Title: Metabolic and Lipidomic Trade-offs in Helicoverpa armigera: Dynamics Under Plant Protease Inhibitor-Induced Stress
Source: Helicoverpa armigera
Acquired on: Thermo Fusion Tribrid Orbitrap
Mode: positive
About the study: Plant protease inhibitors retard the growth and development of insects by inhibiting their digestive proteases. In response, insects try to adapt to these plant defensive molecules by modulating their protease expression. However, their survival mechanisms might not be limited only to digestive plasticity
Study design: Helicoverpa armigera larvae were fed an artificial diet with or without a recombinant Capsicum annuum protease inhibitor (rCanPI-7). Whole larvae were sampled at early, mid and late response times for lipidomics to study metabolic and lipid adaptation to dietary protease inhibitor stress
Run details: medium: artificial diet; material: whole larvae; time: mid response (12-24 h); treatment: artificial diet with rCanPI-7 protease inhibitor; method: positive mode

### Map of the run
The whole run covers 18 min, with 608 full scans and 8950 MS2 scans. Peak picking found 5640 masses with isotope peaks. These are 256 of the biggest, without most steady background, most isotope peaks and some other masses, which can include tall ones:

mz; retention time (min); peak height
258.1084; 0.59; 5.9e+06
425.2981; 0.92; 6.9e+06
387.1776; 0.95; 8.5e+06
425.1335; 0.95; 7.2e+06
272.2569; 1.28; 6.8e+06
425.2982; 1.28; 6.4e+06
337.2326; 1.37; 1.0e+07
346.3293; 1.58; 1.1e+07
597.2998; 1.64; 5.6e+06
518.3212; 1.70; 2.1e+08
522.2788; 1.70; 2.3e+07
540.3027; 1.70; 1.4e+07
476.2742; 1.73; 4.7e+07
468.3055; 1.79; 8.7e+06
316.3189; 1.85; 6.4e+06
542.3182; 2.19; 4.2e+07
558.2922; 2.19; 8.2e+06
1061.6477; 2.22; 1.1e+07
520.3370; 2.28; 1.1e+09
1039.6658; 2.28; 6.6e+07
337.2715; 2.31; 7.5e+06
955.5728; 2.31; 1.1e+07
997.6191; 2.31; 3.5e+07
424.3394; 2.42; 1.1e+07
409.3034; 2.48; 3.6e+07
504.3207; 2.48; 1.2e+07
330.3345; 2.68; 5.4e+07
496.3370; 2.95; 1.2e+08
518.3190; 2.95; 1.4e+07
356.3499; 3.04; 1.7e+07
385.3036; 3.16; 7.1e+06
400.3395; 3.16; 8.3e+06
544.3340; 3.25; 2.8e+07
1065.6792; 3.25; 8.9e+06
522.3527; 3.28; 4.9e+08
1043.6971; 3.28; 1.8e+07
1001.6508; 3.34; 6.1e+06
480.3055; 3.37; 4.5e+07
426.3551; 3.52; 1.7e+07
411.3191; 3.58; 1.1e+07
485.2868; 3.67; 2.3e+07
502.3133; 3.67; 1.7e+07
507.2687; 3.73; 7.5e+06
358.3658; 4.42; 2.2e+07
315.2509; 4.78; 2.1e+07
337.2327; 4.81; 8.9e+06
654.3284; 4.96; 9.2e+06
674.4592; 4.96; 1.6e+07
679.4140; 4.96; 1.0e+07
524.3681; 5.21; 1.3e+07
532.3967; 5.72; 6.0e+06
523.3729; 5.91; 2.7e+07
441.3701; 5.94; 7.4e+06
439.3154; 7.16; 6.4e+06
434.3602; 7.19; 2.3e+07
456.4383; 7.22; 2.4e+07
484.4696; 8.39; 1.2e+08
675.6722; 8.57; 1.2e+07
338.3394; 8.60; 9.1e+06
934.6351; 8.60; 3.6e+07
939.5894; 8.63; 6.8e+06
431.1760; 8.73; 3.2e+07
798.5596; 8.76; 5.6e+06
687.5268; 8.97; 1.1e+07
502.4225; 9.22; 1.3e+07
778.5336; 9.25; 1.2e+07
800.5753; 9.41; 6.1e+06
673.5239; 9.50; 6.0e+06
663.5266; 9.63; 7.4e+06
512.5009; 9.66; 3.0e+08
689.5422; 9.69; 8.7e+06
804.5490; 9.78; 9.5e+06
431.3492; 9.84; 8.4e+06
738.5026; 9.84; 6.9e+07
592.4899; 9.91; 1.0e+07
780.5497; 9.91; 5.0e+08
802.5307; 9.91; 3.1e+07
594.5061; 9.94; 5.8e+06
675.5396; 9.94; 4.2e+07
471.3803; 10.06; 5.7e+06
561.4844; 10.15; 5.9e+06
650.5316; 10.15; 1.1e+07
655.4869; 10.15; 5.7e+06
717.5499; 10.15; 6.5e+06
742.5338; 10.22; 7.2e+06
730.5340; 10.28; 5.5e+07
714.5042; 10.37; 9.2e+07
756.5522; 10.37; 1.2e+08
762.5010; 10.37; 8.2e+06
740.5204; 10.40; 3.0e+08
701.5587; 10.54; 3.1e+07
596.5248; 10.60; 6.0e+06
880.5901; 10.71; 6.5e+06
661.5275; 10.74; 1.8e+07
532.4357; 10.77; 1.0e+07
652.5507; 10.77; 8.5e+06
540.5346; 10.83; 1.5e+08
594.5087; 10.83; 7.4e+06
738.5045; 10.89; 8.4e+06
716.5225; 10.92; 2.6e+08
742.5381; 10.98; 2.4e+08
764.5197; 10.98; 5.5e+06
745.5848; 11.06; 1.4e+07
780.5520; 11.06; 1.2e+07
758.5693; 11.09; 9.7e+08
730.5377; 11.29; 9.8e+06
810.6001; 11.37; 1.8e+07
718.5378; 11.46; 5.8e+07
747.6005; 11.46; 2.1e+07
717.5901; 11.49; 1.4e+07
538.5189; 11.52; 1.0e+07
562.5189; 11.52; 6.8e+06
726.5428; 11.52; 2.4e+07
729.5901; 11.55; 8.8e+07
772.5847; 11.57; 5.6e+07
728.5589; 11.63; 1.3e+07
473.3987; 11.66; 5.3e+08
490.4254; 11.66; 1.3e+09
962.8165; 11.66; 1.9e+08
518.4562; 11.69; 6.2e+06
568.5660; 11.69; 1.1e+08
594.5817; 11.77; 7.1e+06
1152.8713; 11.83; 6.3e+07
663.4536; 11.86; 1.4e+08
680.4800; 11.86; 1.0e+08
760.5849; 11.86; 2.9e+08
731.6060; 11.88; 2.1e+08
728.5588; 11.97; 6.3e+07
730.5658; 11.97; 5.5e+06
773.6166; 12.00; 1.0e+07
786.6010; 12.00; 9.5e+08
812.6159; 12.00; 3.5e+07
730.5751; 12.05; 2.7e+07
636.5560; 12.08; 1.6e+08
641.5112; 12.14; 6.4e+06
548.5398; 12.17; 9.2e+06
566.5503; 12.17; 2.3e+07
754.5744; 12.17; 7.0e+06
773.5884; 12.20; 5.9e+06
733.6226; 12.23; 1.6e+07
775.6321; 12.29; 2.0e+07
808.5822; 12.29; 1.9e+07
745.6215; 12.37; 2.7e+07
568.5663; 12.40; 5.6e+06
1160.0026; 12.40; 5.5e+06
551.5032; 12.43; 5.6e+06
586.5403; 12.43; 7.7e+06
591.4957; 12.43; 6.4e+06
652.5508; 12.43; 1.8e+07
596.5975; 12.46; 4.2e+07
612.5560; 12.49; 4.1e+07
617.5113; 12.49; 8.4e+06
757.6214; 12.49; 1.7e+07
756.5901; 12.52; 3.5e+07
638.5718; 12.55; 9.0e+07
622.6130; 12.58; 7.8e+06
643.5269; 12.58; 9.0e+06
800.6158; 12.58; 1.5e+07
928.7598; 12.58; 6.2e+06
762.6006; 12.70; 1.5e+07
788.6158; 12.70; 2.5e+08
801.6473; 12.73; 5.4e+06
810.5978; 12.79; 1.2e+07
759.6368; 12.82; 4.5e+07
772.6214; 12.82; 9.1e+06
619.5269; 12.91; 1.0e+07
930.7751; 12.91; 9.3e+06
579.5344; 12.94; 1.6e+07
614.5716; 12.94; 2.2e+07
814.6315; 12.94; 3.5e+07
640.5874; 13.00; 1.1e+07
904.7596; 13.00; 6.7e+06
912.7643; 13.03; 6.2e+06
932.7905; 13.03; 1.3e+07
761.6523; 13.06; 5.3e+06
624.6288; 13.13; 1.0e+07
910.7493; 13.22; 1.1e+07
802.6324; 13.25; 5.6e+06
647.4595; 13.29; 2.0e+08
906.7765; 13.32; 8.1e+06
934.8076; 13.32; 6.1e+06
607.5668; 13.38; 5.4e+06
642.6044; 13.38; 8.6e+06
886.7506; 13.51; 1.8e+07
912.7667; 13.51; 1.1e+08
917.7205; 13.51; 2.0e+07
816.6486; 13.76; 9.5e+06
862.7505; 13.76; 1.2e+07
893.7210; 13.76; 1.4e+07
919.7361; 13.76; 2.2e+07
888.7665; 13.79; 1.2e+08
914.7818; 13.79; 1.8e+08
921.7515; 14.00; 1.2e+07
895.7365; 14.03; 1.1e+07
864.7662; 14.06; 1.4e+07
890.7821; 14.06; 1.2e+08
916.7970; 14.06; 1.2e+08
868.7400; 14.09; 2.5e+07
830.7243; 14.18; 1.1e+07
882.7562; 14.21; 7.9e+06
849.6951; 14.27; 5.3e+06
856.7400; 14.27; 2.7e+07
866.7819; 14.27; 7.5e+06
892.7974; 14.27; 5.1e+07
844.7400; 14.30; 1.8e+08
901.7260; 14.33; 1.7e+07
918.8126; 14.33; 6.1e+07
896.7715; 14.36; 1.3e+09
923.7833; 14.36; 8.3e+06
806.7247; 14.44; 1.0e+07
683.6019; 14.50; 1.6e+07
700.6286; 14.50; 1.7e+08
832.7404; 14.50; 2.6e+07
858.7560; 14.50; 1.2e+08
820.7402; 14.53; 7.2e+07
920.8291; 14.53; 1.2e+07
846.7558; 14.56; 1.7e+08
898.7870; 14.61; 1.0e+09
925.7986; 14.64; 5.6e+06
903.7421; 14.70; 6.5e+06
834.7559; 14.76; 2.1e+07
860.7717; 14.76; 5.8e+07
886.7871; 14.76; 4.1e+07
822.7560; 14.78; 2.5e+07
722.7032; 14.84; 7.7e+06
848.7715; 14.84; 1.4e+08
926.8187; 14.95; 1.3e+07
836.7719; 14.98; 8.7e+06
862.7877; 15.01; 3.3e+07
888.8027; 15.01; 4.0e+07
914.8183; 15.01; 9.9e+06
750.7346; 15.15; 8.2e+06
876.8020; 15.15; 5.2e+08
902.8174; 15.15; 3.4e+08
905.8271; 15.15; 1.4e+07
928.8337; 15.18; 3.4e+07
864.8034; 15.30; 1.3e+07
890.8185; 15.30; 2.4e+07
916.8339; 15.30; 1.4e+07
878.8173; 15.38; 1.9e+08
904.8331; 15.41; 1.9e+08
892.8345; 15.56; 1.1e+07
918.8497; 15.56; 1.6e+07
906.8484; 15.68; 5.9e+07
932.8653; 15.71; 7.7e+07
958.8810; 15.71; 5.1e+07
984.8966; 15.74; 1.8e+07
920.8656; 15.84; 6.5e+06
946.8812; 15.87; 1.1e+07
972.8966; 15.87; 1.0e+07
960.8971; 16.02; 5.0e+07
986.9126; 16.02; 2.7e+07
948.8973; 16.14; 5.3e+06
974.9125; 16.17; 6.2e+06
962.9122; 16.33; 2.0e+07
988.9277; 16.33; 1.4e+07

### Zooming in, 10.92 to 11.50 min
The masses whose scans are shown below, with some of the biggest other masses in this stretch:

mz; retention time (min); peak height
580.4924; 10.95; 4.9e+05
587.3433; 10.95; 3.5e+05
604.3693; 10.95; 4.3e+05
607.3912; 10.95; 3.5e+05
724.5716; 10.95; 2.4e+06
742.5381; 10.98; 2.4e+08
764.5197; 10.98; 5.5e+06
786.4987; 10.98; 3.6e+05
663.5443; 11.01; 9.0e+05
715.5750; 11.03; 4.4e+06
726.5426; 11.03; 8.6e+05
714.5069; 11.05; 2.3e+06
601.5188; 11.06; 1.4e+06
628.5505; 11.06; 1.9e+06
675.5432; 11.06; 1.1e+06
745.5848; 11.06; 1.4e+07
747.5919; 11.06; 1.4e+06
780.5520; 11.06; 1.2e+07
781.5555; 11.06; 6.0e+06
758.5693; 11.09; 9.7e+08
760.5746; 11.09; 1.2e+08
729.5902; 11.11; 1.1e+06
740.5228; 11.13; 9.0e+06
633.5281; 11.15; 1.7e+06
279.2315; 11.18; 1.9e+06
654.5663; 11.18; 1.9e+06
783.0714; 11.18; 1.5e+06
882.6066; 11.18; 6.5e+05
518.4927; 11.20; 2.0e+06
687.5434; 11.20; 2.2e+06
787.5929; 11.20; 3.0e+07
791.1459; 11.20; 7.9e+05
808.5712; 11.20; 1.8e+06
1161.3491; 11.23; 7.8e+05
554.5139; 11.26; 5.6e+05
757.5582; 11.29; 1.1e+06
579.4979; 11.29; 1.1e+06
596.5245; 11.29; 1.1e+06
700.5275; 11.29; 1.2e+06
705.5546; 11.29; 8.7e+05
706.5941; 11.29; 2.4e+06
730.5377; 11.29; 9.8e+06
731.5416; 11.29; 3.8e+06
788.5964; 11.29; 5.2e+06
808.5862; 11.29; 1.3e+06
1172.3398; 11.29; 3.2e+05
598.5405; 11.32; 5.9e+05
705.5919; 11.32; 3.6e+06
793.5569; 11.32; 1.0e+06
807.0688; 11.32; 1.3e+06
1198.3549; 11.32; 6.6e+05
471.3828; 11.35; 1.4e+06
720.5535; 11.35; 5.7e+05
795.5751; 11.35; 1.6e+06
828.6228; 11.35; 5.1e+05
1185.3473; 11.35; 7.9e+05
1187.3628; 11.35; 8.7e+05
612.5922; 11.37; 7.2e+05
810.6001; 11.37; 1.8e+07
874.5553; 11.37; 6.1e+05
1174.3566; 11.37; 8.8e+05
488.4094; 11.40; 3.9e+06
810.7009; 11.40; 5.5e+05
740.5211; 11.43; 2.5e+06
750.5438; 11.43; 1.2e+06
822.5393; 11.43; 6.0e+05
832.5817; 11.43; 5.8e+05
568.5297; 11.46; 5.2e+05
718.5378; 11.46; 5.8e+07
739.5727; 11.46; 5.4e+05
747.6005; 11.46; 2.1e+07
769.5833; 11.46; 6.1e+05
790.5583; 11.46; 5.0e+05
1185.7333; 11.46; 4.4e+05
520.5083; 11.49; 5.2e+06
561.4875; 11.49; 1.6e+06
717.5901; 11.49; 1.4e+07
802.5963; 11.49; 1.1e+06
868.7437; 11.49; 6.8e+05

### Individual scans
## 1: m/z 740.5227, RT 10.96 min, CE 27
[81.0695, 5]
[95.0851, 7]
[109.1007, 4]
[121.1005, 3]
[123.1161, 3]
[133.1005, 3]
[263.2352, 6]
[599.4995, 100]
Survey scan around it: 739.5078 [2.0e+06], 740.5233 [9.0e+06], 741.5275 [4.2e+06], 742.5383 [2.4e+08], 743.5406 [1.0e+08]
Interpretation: The ion is C41H75NO8P+. Estimated probability 1.00.
Peak formulas, by exact mass:
  81.0695: C6H9+
  95.0851: C7H11+
  109.1007: C8H13+
  263.2352: C18H31O+
  599.4995: C39H67O4+

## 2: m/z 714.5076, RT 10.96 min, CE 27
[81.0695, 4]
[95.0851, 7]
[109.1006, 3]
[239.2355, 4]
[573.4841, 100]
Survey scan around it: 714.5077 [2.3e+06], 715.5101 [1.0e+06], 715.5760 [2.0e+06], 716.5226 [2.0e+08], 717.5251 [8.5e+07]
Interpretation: The ion is C39H73NO8P+. Estimated probability 1.00.
Peak formulas, by exact mass:
  95.0851: C7H11+
  573.4841: C37H65O4+

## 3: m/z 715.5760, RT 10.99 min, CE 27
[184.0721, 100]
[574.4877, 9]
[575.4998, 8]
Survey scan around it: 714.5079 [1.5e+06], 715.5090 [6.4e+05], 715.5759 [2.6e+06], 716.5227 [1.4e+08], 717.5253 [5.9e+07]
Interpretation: Likely the lipid SM 35:2;O2 (C40H79N2O6P, [M+H]+). Estimated probability 0.89.
Peak formulas, by exact mass:
  184.0721: C5H15NO4P+

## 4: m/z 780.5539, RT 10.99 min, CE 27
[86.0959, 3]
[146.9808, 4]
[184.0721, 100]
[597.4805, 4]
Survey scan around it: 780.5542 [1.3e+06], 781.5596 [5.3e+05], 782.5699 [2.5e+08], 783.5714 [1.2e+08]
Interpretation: The ion is C42H80NNaO8P+. This ion alone may not settle the call. Estimated probability 0.98.

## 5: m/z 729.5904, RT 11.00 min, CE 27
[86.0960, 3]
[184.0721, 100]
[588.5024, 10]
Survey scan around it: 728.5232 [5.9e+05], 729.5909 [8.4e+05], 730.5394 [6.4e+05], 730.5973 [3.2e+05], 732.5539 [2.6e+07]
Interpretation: [M+H]+ of SM 36:2;O2, C41H81N2O6P. Estimated probability 0.99.
Peak formulas, by exact mass:
  184.0721: C5H15NO4P+

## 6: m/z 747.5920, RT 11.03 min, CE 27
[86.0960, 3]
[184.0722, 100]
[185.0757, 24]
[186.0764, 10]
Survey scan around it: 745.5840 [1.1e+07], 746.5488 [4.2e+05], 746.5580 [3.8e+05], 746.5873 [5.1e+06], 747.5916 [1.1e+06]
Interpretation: Likely the lipid SM 36:2;O3 (C41H81N2O7P, [M+H]+). The selected precursor is its M+2 isotope peak. Estimated probability 0.70.

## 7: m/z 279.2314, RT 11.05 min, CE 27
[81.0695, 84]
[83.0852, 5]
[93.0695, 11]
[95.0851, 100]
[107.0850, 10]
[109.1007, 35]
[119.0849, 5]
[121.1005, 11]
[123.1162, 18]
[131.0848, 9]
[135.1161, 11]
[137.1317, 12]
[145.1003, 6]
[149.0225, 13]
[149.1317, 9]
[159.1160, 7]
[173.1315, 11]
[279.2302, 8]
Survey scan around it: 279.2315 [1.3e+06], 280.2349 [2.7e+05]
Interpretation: Likely the lipid FA 18:3 (C18H30O2, [M+H]+). Estimated probability 0.83.
Peak formulas, by exact mass:
  81.0695: C6H9+
  83.0852: C6H11+
  93.0695: C7H9+
  95.0851: C7H11+
  107.0850: C8H11+
  109.1007: C8H13+
  119.0849: C9H11+
  121.1005: C9H13+
  123.1162: C9H15+
  131.0848: C10H11+
  135.1161: C10H15+
  137.1317: C10H17+
  145.1003: C11H13+
  149.1317: C11H17+
  279.2302: C18H31O2+ (precursor)

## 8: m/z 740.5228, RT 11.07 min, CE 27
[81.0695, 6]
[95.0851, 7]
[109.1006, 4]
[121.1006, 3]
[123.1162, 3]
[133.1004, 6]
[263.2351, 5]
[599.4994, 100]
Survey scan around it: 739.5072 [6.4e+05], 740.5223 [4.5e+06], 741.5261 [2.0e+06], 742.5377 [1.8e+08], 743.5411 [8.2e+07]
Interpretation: The ion is C41H75NO8P+. Estimated probability 1.00.
Peak formulas, by exact mass:
  81.0695: C6H9+
  95.0851: C7H11+
  109.1006: C8H13+
  133.1004: C10H13+
  263.2351: C18H31O+
  599.4994: C39H67O4+

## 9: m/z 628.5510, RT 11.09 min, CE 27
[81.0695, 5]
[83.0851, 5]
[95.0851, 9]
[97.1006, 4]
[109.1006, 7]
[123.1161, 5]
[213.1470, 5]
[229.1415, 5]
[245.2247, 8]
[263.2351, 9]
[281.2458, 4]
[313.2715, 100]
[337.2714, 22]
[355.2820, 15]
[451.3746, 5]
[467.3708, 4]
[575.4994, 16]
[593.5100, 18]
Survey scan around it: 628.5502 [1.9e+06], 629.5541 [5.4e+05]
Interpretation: C37H74NO6+; most likely C37H70O6 as [M+NH4]+. No structure assigned. Estimated probability 0.99.
Peak formulas, by exact mass:
  81.0695: C6H9+
  83.0851: C6H11+
  95.0851: C7H11+
  97.1006: C7H13+
  109.1006: C8H13+
  123.1161: C9H15+
  213.1470: C12H21O3+
  229.1415: C12H21O4+
  245.2247: C18H29+
  263.2351: C18H31O+
  313.2715: C19H37O3+
  337.2714: C21H37O3+
  355.2820: C21H39O4+
  575.4994: C37H67O4+ (loss of 2 H2O + NH3)
  593.5100: C37H69O5+ (loss of H2O + NH3)

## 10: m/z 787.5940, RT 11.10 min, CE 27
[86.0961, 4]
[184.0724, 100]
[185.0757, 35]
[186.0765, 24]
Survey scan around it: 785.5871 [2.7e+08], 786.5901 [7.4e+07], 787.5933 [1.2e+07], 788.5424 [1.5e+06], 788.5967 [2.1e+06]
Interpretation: The ion is C43H84N2O8P+. This ion alone may not settle the call. Estimated probability 0.95.
Peak formulas, by exact mass:
  184.0724: C5H15NO4P+

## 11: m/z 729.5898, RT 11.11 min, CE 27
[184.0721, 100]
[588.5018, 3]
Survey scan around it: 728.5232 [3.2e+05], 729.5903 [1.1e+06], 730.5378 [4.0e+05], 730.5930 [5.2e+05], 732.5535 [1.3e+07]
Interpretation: [M+H]+ of SM 36:2;O2, C41H81N2O6P. Estimated probability 1.00.
Peak formulas, by exact mass:
  184.0721: C5H15NO4P+

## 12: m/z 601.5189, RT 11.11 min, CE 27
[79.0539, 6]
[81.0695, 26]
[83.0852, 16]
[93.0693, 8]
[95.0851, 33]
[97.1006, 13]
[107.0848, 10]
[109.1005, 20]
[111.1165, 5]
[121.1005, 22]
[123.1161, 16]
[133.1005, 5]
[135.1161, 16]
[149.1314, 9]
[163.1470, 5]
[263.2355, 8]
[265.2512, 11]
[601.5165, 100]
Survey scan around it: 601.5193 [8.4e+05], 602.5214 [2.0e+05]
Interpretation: C39H69O4+; most likely C39H70O5 as [M+H-H2O]+. No structure assigned. Estimated probability 0.93. Likely class: Glycerolipids.
Peak formulas, by exact mass:
  79.0539: C6H7+
  81.0695: C6H9+
  83.0852: C6H11+
  93.0693: C7H9+
  95.0851: C7H11+
  97.1006: C7H13+
  107.0848: C8H11+
  109.1005: C8H13+
  111.1165: C8H15+
  121.1005: C9H13+
  123.1161: C9H15+
  133.1005: C10H13+
  135.1161: C10H15+
  149.1314: C11H17+
  163.1470: C12H19+
  263.2355: C18H31O+
  265.2512: C18H33O+
  601.5165: C39H69O4+ (precursor)

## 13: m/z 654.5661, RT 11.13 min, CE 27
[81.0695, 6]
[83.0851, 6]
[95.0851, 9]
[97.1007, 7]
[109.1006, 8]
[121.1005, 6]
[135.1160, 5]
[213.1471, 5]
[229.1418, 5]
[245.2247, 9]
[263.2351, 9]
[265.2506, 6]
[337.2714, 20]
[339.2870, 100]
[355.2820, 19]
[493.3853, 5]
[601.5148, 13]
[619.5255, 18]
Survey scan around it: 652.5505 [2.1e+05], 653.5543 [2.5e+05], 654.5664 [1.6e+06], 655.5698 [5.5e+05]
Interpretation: Best ion formula, uncertain: C39H76NO6+.
Peak formulas, by exact mass:
  81.0695: C6H9+
  83.0851: C6H11+
  95.0851: C7H11+
  97.1007: C7H13+
  109.1006: C8H13+
  121.1005: C9H13+
  135.1160: C10H15+
  213.1471: C12H21O3+
  229.1418: C12H21O4+
  245.2247: C18H29+
  263.2351: C18H31O+
  265.2506: C18H33O+
  337.2714: C21H37O3+
  339.2870: C21H39O3+
  355.2820: C21H39O4+
  601.5148: C39H69O4+ (loss of 2 H2O + NH3)
  619.5255: C39H71O5+ (loss of H2O + NH3)

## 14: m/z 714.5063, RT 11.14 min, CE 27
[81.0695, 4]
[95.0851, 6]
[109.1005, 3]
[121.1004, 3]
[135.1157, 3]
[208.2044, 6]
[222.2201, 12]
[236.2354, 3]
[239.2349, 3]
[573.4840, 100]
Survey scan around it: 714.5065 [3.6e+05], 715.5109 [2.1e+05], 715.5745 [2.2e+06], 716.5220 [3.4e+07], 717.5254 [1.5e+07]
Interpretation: C39H73NO8P+; most likely C39H72NO8P as [M+H]+. No structure assigned. Estimated probability 0.98.
Peak formulas, by exact mass:
  95.0851: C7H11+
  208.2044: C14H26N+
  222.2201: C15H28N+
  573.4840: C37H65O4+

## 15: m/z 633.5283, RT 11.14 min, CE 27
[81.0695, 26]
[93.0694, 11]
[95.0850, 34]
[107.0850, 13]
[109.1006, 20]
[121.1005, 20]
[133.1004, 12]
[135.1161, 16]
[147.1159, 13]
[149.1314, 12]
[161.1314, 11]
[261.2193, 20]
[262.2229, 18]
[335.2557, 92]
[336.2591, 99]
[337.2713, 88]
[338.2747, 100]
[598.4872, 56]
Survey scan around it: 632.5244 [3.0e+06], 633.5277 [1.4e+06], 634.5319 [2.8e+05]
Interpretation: The ion is C39H70NO5+. The selected precursor is its M+1 isotope peak. Estimated probability 0.98.

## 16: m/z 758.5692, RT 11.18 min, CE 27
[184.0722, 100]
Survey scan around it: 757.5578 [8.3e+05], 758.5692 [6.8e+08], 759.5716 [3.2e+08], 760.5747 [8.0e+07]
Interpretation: [M+H]+ of PC 34:2, C42H80NO8P. Estimated probability 0.99.
Peak formulas, by exact mass:
  184.0722: C5H15NO4P+

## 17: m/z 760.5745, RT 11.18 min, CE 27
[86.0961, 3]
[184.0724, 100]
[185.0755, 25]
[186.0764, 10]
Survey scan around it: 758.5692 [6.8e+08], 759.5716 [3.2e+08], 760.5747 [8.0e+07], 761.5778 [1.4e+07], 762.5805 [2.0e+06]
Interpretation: Likely the lipid PC 34:2 (C42H80NO8P, [M+H]+). The selected precursor is its M+2 isotope peak. Estimated probability 0.87.

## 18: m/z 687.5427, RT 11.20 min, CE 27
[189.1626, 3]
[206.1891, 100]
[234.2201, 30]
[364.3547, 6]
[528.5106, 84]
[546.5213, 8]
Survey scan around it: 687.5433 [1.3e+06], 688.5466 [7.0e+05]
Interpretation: Likely the lipid PE-Cer 36:2;O2 (C38H75N2O6P, [M+H]+). Estimated probability 0.79.
Peak formulas, by exact mass:
  206.1891: C14H24N+
  234.2201: C16H28N+
  364.3547: C24H46NO+
  528.5106: C36H66NO+
  546.5213: C36H68NO2+

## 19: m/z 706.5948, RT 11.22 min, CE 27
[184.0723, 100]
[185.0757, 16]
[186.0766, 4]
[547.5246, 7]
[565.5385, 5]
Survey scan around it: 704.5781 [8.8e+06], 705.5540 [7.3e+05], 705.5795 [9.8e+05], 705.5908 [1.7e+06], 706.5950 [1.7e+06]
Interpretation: Best ion formula, uncertain: C39H82N2O6P+. The selected precursor is its M+1 isotope peak. Estimated probability 0.85.

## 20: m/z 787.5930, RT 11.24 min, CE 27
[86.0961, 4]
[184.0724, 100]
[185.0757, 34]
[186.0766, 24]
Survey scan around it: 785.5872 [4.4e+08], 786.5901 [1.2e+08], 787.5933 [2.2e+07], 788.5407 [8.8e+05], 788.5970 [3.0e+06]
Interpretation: Best ion formula, uncertain: C43H84N2O8P+. This ion alone may not settle the call. Estimated probability 0.83.
Peak formulas, by exact mass:
  184.0724: C5H15NO4P+

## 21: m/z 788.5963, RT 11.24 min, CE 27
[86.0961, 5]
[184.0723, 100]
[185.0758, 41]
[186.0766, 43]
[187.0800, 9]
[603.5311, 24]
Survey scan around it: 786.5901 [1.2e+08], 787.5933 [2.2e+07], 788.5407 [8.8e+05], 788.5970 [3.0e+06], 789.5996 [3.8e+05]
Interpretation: Best ion formula, uncertain: C42H83N3O8P+. This ion alone may not settle the call. Estimated probability 0.62.
Peak formulas, by exact mass:
  86.0961: C5H12N+

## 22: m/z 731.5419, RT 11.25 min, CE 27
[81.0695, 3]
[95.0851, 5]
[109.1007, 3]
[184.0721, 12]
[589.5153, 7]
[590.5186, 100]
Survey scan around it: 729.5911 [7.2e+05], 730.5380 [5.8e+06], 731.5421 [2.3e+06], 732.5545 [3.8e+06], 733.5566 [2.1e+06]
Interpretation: The ion is C40H77NO8P+. Estimated probability 0.92. Likely class: Glycerophospholipids. The selected precursor is its M+1 isotope peak.

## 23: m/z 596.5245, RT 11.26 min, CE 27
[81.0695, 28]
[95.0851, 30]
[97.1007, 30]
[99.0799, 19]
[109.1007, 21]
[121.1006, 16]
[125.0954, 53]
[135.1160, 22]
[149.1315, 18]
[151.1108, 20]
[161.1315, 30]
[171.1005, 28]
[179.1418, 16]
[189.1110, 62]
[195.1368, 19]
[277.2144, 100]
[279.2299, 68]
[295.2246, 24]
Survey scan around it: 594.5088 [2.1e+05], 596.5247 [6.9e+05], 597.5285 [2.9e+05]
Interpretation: Best ion formula, uncertain: C36H70NO5+. The call may need more than this one scan. Estimated probability 0.77.
Peak formulas, by exact mass:
  81.0695: C6H9+
  95.0851: C7H11+
  97.1007: C7H13+
  99.0799: C6H11O+
  109.1007: C8H13+
  121.1006: C9H13+
  125.0954: C8H13O+
  135.1160: C10H15+
  149.1315: C11H17+
  151.1108: C10H15O+
  161.1315: C12H17+
  171.1005: C9H15O3+
  179.1418: C12H19O+
  189.1110: C9H17O4+
  195.1368: C12H19O2+
  277.2144: C18H29O2+
  279.2299: C18H31O2+
  295.2246: C18H31O3+

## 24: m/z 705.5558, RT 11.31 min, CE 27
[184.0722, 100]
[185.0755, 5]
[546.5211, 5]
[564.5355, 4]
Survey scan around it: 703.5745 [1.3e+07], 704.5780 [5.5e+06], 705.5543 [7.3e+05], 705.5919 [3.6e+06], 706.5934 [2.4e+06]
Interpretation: C38H78N2O7P+; most likely C38H77N2O7P as [M+H]+. No structure assigned. Estimated probability 0.74. The spectrum may be mixed.
Peak formulas, by exact mass:
  184.0722: C5H15NO4P+
  546.5211: C36H68NO2+

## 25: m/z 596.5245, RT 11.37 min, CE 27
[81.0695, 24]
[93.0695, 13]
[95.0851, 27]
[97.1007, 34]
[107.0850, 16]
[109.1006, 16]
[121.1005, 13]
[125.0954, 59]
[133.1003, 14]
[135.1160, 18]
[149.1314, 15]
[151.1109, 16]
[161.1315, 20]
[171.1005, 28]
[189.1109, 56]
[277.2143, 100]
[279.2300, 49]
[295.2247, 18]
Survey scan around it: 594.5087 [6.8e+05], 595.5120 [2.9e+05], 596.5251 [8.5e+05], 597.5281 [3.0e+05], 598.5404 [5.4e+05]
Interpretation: Best ion formula, uncertain: C36H70NO5+. The call may need more than this one scan. Estimated probability 0.76.
Peak formulas, by exact mass:
  81.0695: C6H9+
  93.0695: C7H9+
  95.0851: C7H11+
  97.1007: C7H13+
  107.0850: C8H11+
  109.1006: C8H13+
  121.1005: C9H13+
  125.0954: C8H13O+
  133.1003: C10H13+
  135.1160: C10H15+
  149.1314: C11H17+
  151.1109: C10H15O+
  161.1315: C12H17+
  171.1005: C9H15O3+
  189.1109: C9H17O4+
  277.2143: C18H29O2+
  279.2300: C18H31O2+
  295.2247: C18H31O3+

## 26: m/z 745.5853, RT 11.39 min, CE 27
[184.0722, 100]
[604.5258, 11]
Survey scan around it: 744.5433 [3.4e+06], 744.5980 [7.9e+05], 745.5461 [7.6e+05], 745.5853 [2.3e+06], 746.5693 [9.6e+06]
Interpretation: C41H82N2O7P+; most likely C41H81N2O7P as [M+H]+. No structure assigned. This scan alone may not settle the call. Estimated probability 0.74.
Peak formulas, by exact mass:
  184.0722: C5H15NO4P+

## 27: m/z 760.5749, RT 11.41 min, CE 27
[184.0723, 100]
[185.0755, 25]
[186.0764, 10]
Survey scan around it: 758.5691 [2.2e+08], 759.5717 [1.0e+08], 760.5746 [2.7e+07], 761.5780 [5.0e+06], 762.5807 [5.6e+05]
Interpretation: [M+H]+ of PC 34:2, C42H80NO8P. The selected precursor is its M+2 isotope peak. Estimated probability 0.92.

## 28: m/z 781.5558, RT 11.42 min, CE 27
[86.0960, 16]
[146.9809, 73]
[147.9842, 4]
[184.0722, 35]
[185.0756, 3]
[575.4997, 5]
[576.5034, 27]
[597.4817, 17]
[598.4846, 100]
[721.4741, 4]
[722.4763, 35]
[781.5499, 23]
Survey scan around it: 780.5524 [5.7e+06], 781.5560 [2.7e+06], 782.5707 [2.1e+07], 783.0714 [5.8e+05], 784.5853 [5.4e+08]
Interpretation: [M+Na]+ of PC 34:2, C42H80NO8P. The selected precursor is its M+1 isotope peak. Estimated probability 0.92.

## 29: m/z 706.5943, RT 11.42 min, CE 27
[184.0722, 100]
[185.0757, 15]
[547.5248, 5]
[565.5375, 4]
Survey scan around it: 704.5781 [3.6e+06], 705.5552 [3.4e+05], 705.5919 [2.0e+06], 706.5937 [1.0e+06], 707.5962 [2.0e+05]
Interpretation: The ion is C39H82N2O6P+. The selected precursor is its M+1 isotope peak. Estimated probability 0.92.

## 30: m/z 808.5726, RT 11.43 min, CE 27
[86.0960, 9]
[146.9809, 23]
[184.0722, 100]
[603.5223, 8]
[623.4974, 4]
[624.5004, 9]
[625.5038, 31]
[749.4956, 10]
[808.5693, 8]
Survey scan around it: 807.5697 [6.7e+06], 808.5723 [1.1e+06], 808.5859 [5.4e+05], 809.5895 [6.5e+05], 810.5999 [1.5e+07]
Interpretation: Tentatively the lipid PC 38:5 (C46H82NO8P, [M+H]+). Estimated probability 0.56.
Peak formulas, by exact mass:
  86.0960: C5H12N+
  184.0722: C5H15NO4P+

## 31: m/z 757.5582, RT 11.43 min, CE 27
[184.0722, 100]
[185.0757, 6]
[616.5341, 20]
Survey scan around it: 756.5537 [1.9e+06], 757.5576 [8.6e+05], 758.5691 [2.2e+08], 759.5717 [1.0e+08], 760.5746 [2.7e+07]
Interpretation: The ion is C42H79NO8P+. The selected precursor is its M+1 isotope peak. Estimated probability 0.95.

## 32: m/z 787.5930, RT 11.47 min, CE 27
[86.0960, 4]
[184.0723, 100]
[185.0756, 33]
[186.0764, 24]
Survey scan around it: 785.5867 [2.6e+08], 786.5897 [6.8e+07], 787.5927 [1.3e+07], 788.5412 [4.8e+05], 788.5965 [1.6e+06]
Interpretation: Best ion formula, uncertain: C43H84N2O8P+. This ion alone may not settle the call. Estimated probability 0.79.
Peak formulas, by exact mass:
  184.0723: C5H15NO4P+

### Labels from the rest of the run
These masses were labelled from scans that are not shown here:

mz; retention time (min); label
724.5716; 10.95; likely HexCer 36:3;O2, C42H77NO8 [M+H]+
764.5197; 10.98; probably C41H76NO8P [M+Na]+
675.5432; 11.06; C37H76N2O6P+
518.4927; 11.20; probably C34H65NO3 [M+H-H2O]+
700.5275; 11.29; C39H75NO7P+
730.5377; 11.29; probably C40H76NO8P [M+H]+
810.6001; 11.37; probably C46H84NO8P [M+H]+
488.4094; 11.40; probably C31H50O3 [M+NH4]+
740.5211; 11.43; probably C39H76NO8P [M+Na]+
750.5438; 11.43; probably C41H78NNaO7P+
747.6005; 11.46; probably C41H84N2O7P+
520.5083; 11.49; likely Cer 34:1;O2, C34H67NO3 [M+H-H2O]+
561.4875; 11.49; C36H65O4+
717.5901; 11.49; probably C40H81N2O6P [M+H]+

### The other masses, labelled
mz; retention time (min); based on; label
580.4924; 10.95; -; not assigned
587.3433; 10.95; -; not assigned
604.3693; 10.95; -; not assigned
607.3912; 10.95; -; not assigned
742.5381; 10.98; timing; probably [M+H]+ of the molecule that gives 764.5197 (C41H76NO8P)
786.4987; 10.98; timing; probably [M+2Na-H]+ of the molecule that gives 764.5197 (C41H76NO8P)
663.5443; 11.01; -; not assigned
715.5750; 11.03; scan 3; likely SM 35:2;O2, C40H79N2O6P [M+H]+
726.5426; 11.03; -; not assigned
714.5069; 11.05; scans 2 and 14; probably C39H72NO8P [M+H]+
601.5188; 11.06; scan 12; probably C39H70O5 [M+H-H2O]+
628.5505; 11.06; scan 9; probably C37H70O6 [M+NH4]+
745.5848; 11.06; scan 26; probably C41H81N2O7P [M+H]+
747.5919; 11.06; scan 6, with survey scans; probably an isotope peak of 745.5848
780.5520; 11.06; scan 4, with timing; probably [M+Na]+ of the molecule that gives 758.5693 (PC 34:2)
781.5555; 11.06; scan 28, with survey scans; probably an isotope peak of 780.5520
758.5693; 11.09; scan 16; PC 34:2, C42H80NO8P [M+H]+
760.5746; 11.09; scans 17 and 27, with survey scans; probably an isotope peak of 758.5693
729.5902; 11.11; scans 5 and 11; SM 36:2;O2, C41H81N2O6P [M+H]+
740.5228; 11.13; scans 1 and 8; C41H75NO8P+
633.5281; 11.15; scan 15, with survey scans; probably an isotope peak of 632.5244
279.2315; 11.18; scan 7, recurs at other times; likely FA 18:3, C18H30O2 [M+H]+ (perhaps background, or a peak's tail)
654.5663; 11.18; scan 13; tentatively C39H76NO6+
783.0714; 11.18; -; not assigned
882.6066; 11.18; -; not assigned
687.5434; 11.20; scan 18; likely PE-Cer 36:2;O2, C38H75N2O6P [M+H]+
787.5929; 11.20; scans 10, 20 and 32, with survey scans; probably an isotope peak of 784.5851, and not the ion that its scan alone suggests
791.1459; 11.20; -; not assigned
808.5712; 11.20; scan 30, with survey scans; probably an isotope peak of 806.5663, and not the ion that its scan alone suggests
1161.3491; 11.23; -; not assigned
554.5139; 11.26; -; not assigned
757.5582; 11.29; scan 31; perhaps an isotope peak of C42H79NO8P+
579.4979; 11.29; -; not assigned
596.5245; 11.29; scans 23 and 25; tentatively C36H70NO5+
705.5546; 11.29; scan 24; probably C38H77N2O7P [M+H]+ (the spectrum may be mixed)
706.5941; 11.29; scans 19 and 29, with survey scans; probably an isotope peak of 705.5919
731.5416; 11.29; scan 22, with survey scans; probably an isotope peak of 730.5377
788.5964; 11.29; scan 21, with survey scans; probably an isotope peak of 784.5851, and not the ion that its scan alone suggests
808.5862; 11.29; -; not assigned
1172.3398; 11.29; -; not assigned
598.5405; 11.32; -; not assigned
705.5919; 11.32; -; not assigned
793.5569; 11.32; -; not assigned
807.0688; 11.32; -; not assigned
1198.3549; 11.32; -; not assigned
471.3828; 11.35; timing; probably [M+H]+ of the molecule that gives 488.4094 (C31H50O3)
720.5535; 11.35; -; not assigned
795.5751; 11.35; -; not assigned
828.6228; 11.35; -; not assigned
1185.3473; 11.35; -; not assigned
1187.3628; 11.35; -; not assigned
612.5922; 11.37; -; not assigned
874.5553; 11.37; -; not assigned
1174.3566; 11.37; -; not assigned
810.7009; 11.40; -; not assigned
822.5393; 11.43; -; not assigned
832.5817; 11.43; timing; probably [M+Na]+ of the molecule that gives 810.6001 (C46H84NO8P)
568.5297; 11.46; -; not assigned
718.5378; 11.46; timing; probably [M+H]+ of the molecule that gives 740.5211 (C39H76NO8P)
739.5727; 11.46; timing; probably [M+Na]+ of the molecule that gives 717.5901 (C40H81N2O6P)
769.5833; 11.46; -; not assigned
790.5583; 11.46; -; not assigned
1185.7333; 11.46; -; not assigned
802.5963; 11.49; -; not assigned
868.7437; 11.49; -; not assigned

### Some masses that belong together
- At 10.98 min, 3 masses probably come from one molecule, C41H76NO8P: 764.5197 [M+Na]+, 742.5381 [M+H]+ and 786.4987 [M+2Na-H]+.
- At 11.09 min, 2 masses probably come from one molecule, PC 34:2 (C42H80NO8P): 758.5693 [M+H]+ and 780.5520 [M+Na]+.
- At 11.37 min, 2 masses probably come from one molecule, C46H84NO8P: 810.6001 [M+H]+ and 832.5817 [M+Na]+.
- At 11.40 min, 2 masses probably come from one molecule, C31H50O3: 488.4094 [M+NH4]+ and 471.3828 [M+H]+.
- At 11.43 min, 2 masses probably come from one molecule, C39H76NO8P: 740.5211 [M+Na]+ and 718.5378 [M+H]+.
- At 11.49 min, 2 masses probably come from one molecule, C40H81N2O6P: 717.5901 [M+H]+ and 739.5727 [M+Na]+.